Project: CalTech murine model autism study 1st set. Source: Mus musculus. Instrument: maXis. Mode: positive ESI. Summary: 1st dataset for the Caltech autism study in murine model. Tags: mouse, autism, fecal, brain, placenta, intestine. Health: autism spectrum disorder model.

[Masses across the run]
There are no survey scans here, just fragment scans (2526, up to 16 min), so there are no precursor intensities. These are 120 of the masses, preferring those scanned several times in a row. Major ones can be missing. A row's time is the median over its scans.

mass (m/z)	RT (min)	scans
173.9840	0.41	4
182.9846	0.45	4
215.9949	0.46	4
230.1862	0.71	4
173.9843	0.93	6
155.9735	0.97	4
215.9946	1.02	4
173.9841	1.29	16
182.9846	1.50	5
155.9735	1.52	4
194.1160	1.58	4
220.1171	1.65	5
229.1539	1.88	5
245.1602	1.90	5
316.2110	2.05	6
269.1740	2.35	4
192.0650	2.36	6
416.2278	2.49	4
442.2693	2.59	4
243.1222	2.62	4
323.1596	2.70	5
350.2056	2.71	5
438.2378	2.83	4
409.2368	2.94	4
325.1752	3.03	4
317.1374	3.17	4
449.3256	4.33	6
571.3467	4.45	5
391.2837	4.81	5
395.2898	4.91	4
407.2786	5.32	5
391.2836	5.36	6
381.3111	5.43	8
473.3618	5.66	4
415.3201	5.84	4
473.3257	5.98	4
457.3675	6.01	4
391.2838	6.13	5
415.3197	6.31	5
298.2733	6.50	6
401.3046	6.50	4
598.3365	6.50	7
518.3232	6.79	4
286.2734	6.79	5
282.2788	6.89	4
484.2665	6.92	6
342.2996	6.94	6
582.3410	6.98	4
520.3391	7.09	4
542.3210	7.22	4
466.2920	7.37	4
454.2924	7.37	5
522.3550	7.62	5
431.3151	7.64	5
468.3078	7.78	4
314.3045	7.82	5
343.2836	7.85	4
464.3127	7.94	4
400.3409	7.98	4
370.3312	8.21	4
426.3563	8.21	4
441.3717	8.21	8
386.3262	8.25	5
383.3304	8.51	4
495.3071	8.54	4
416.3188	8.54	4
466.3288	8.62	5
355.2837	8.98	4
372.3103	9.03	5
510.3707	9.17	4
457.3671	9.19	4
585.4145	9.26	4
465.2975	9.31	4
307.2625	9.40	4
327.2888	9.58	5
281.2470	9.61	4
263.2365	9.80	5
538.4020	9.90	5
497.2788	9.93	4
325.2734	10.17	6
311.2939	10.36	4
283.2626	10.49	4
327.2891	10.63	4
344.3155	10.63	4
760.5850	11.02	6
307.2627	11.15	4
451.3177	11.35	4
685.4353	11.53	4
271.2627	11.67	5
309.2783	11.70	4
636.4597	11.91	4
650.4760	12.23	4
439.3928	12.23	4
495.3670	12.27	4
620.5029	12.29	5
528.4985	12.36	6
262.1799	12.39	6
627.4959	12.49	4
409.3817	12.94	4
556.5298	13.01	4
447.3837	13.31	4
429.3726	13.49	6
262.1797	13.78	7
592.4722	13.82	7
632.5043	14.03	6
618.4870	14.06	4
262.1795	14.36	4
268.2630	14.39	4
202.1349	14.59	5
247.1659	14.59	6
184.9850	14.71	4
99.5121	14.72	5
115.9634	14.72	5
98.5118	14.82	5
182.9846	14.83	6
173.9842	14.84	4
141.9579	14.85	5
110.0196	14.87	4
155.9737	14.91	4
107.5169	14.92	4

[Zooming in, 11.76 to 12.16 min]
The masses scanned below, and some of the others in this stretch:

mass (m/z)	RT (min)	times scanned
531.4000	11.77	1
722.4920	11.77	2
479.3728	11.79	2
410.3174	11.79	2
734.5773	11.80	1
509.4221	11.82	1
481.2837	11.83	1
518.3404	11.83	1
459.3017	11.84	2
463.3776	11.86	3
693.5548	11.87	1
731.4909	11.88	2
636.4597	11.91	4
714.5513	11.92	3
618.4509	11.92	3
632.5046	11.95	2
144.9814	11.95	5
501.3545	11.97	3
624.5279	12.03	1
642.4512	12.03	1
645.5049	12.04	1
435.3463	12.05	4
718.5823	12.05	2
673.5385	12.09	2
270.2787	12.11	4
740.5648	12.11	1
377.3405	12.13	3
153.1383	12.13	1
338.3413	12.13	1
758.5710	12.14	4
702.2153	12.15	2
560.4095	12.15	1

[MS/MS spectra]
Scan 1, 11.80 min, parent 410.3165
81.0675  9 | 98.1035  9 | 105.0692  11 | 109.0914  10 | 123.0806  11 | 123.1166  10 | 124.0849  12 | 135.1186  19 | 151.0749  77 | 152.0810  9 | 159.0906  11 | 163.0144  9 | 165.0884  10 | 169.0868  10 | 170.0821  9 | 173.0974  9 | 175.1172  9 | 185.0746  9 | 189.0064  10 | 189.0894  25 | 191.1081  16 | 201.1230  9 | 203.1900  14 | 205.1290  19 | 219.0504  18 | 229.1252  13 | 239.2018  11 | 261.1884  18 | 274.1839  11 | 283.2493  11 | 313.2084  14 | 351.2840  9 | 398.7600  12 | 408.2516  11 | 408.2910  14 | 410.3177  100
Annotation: Low-mass fragments fit 159.0906 C10H11N2+, 123.1166 C9H15+, 123.0806 C8H11O+, 105.0692 C8H9+.

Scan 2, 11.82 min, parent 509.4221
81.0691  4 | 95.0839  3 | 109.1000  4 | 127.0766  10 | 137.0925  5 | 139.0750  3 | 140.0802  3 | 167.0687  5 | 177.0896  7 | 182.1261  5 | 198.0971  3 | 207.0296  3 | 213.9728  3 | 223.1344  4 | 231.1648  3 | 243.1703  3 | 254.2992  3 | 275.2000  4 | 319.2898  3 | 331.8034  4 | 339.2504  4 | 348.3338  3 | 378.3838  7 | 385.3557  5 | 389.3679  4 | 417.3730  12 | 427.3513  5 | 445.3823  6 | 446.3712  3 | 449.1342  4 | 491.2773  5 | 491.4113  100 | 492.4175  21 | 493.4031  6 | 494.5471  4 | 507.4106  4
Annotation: Ion formula probably C31H57O5+. This scan alone may not settle the call.

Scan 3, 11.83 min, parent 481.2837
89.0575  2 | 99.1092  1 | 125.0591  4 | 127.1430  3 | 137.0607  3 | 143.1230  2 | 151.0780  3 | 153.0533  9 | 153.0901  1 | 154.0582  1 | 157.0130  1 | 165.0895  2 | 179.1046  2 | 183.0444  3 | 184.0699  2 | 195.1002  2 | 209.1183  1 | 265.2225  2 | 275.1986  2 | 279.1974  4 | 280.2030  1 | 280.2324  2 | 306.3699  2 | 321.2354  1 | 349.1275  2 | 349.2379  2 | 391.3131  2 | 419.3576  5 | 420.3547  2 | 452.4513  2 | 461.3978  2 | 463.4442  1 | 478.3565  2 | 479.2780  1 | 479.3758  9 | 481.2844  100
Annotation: Composition C28H43NaO3P+; not identified further. Another ion of the same compound would help confirm this.

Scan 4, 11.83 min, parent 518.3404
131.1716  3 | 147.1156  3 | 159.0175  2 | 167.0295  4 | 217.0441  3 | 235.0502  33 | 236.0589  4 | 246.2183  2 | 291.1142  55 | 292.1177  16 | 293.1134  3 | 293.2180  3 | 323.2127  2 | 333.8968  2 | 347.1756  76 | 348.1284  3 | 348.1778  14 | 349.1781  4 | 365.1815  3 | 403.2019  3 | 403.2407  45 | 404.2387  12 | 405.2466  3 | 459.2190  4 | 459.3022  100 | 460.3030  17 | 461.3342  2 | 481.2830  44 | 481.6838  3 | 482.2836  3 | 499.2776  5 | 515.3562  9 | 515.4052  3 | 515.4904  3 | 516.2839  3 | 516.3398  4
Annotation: Ion formula probably C30H49NO4P+.
Annotated peaks: 235.0502 = C12H12O3P+ | 291.1142 = C16H20O3P+ | 347.1756 = C20H28O3P+ | 459.3022 = C28H44O3P+ (C2H5NO lost)

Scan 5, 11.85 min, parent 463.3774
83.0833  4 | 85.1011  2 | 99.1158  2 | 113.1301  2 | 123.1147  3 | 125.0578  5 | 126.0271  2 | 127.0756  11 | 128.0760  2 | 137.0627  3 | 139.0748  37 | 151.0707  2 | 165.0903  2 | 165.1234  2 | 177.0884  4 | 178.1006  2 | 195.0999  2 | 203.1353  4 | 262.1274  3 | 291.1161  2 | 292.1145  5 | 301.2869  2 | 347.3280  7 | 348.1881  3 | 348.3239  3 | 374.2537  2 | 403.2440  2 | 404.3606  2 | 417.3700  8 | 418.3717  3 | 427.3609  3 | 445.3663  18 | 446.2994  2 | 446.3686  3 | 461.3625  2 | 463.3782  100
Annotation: Ion formula probably C29H51O4+.
Chance of each structure for C29H50O4 [M+H]+: Alpha-Tocospiro A, CC(=O)C1(O)C(C)=C(C)C(=O)C12CCC(C)(CCCC(C)CCCC(C)CCCC(C)C)O2 (0.15) | CC1=C2CCC(C)(CCCC(C)CCCC(C)CCCC(C)C)OC23OC3(C)C(C)(O)C1=O (0.07) | CC(=O)C12OC(C)(CCCC(C)CCCC(C)CCCC(C)C)CCC1(O)C(=O)C(C)=C2C (0.06) | something else (0.72)
Annotated peaks: 85.1011 = C6H13+ | 99.1158 = C7H15+ | 127.0756 = C7H11O2+ | 139.0748 = C8H11O2+ | 165.0903 = C10H13O2+ | 301.2869 = C22H37+ | 417.3700 = C28H49O2+ (CH2O2 lost) | 445.3663 = C29H49O3+ (H2O lost) | 463.3782 = C29H51O4+ (precursor)

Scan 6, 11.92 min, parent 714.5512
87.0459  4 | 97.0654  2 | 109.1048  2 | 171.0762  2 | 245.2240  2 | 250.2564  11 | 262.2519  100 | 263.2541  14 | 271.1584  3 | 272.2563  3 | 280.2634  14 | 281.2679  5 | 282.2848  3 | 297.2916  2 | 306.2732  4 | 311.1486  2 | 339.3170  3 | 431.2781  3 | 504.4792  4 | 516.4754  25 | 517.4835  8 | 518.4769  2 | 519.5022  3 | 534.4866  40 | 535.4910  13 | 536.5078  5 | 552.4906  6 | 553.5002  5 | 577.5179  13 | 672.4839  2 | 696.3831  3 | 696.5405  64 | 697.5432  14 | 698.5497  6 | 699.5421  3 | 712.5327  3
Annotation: Tentatively the lipid HexCer 34:2;O3 (C40H75NO9, [M+H]+).
Annotated peaks: 262.2519 = C18H32N+ | 280.2634 = C18H34NO+ | 504.4792 = C33H62NO2+ | 516.4754 = C34H62NO2+ | 517.4835 = C31H65O5+ | 534.4866 = C34H64NO3+ | 577.5179 = C37H69O4+ | 696.5405 = C40H74NO8+ (H2O lost)

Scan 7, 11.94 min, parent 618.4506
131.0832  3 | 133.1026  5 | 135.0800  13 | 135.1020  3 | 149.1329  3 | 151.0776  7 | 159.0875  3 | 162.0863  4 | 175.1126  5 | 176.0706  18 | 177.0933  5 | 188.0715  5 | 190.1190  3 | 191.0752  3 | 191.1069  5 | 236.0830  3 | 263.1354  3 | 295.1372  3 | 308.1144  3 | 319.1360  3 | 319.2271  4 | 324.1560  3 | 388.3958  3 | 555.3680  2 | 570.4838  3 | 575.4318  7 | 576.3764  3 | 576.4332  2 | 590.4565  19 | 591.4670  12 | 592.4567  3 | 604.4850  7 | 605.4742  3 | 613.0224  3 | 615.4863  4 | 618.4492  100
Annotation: Ion formula probably C40H60NO4+.

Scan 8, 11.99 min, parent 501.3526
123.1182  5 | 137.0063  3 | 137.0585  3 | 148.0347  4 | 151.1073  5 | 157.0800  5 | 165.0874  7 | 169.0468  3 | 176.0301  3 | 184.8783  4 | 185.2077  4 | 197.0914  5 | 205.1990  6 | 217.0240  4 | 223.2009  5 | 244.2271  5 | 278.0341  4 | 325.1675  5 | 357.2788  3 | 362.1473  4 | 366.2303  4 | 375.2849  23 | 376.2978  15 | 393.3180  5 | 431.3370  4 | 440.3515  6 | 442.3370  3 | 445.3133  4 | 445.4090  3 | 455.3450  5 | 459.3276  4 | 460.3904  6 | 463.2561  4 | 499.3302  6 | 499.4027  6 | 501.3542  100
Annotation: Ion formula probably C29H50NaO5+. Another ion of the same compound would help confirm this.

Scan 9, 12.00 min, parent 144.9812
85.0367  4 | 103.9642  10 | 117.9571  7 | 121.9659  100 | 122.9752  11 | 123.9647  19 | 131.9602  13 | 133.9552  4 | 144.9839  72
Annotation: Reads as inorganic or metal-containing ion.

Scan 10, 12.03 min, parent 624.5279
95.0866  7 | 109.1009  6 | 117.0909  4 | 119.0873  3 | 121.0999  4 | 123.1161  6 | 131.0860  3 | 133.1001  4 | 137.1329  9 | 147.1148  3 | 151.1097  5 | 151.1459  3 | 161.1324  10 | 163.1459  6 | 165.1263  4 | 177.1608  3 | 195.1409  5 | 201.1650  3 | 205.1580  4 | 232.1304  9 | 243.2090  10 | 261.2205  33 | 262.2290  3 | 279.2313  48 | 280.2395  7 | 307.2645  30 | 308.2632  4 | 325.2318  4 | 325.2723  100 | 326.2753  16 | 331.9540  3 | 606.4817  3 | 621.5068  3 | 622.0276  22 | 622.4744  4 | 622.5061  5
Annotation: Low-mass fragments fit 161.1324 C12H17+, 137.1329 C10H17+, 123.1161 C9H15+, 109.1009 C8H13+.

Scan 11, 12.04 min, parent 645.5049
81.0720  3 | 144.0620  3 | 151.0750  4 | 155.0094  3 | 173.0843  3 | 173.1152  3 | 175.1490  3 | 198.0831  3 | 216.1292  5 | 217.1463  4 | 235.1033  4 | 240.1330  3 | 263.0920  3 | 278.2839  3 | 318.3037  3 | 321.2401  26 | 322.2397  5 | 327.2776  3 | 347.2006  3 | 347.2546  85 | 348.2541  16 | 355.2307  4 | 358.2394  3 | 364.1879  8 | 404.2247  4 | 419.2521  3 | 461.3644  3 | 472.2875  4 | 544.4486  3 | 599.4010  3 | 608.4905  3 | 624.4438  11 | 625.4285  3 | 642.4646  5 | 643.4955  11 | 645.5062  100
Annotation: Ion formula probably C38H70NaO6+.
Chance of each structure for C38H70O6 [M+Na]+: CCCCCCCCC1OC1CCCCCCCC(=O)OCCOC(=O)CCCCCCCC1OC1CCCCCCCC (0.16) | CCCCCCC(O)CC=CCCCCCCCC(=O)OCCOC(=O)CCCCCCCC=CCC(O)CCCCCC (0.14) | something else (0.70)
Annotated peaks: 151.0750 = C9H11O2+ | 347.2546 = C20H36NaO3+ | 645.5062 = C38H70NaO6+ (precursor)

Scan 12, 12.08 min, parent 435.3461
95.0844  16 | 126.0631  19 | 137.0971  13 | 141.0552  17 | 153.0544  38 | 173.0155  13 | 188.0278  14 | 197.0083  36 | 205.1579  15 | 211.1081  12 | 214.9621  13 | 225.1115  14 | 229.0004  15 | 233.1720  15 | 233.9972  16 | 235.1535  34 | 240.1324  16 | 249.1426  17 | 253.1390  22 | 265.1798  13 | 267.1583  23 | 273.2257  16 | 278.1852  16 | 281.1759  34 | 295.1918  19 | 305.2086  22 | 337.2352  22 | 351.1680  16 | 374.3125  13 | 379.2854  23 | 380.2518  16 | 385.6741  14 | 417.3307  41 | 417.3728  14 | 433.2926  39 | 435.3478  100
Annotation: Ion formula probably C27H47O4+.

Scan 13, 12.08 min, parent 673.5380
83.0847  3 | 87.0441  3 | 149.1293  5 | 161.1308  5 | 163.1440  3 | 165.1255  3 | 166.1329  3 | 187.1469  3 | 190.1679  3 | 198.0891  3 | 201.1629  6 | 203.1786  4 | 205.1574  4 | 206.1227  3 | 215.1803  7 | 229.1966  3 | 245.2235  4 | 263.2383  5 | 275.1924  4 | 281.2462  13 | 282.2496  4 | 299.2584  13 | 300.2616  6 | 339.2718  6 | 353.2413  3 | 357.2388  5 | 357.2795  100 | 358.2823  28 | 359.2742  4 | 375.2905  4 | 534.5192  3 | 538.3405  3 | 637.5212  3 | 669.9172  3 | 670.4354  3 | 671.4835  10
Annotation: [M+H]+ of C42H72O6; a weak lead is CCCCCCCCC=CCCCCCCCC(=O)OC1CCC2(C)C(C1)CC(O)C1C2CC(O)C2(C)C(C(C)CCC(=O)O)CCC12 or something close to it. This scan alone may not settle the call.
Annotated peaks: 201.1629 = C15H21+ | 205.1574 = C14H21O+ | 281.2462 = C18H33O2+ | 299.2584 = C18H35O3+ | 357.2795 = C24H37O2+ | 375.2905 = C24H39O3+

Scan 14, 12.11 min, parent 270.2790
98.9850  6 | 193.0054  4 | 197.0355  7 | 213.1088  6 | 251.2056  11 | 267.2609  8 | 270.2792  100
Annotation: Composition C17H36NO+; not identified further. This scan alone may not settle the call.

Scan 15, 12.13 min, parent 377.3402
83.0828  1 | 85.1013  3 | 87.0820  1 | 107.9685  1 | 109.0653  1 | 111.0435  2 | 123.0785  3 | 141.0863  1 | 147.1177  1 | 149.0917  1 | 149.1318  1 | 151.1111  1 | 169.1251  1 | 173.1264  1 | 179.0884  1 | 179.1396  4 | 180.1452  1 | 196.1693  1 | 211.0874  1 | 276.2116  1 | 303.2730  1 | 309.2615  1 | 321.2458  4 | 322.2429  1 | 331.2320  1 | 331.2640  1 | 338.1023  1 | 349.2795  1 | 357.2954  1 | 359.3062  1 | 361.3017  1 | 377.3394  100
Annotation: Ion formula probably C25H45O2+. This scan alone may not settle the call.

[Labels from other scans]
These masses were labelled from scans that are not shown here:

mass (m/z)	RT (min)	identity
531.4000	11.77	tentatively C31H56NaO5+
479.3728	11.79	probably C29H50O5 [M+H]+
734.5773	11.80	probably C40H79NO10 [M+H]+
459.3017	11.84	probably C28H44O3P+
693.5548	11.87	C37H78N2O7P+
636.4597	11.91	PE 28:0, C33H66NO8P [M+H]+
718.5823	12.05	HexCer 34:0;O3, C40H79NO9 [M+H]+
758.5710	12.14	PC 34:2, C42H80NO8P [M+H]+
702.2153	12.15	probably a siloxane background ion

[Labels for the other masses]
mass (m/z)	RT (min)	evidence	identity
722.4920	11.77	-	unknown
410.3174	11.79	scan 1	unknown
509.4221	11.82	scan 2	tentatively C31H57O5+
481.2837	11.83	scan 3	probably C28H43NaO3P+
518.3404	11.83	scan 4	tentatively C30H49NO4P+
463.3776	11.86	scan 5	tentatively C29H51O4+
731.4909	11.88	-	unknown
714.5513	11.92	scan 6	tentatively HexCer 34:2;O3, C40H75NO9 [M+H]+
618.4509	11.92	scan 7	tentatively C40H60NO4+
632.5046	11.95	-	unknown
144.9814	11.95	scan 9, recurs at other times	probably an inorganic or metal-containing ion (perhaps background, or a peak's tail)
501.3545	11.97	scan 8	tentatively C29H50NaO5+
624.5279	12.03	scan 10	unknown
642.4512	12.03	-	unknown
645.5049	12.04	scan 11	tentatively C38H70NaO6+
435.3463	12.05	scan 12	tentatively C27H47O4+
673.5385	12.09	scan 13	tentatively CCCCCCCCC=CCCCCCCCC(=O)OC1CCC2(C)C(C1)CC(O)C1C2CC(O)C2(C)C(C(C)CCC(=O)O)CCC12 or an isomer, C42H72O6 [M+H]+
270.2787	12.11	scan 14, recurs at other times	probably C17H36NO+ (perhaps background, or a peak's tail)
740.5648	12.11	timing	probably [M+Na]+ of the molecule that gives 718.5823 (HexCer 34:0;O3)
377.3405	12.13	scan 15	tentatively C25H45O2+
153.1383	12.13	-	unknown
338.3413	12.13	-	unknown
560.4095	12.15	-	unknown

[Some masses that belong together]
- At 12.05 min, 2 masses probably come from one molecule, HexCer 34:0;O3 (C40H79NO9): 718.5823 [M+H]+ and 740.5648 [M+Na]+.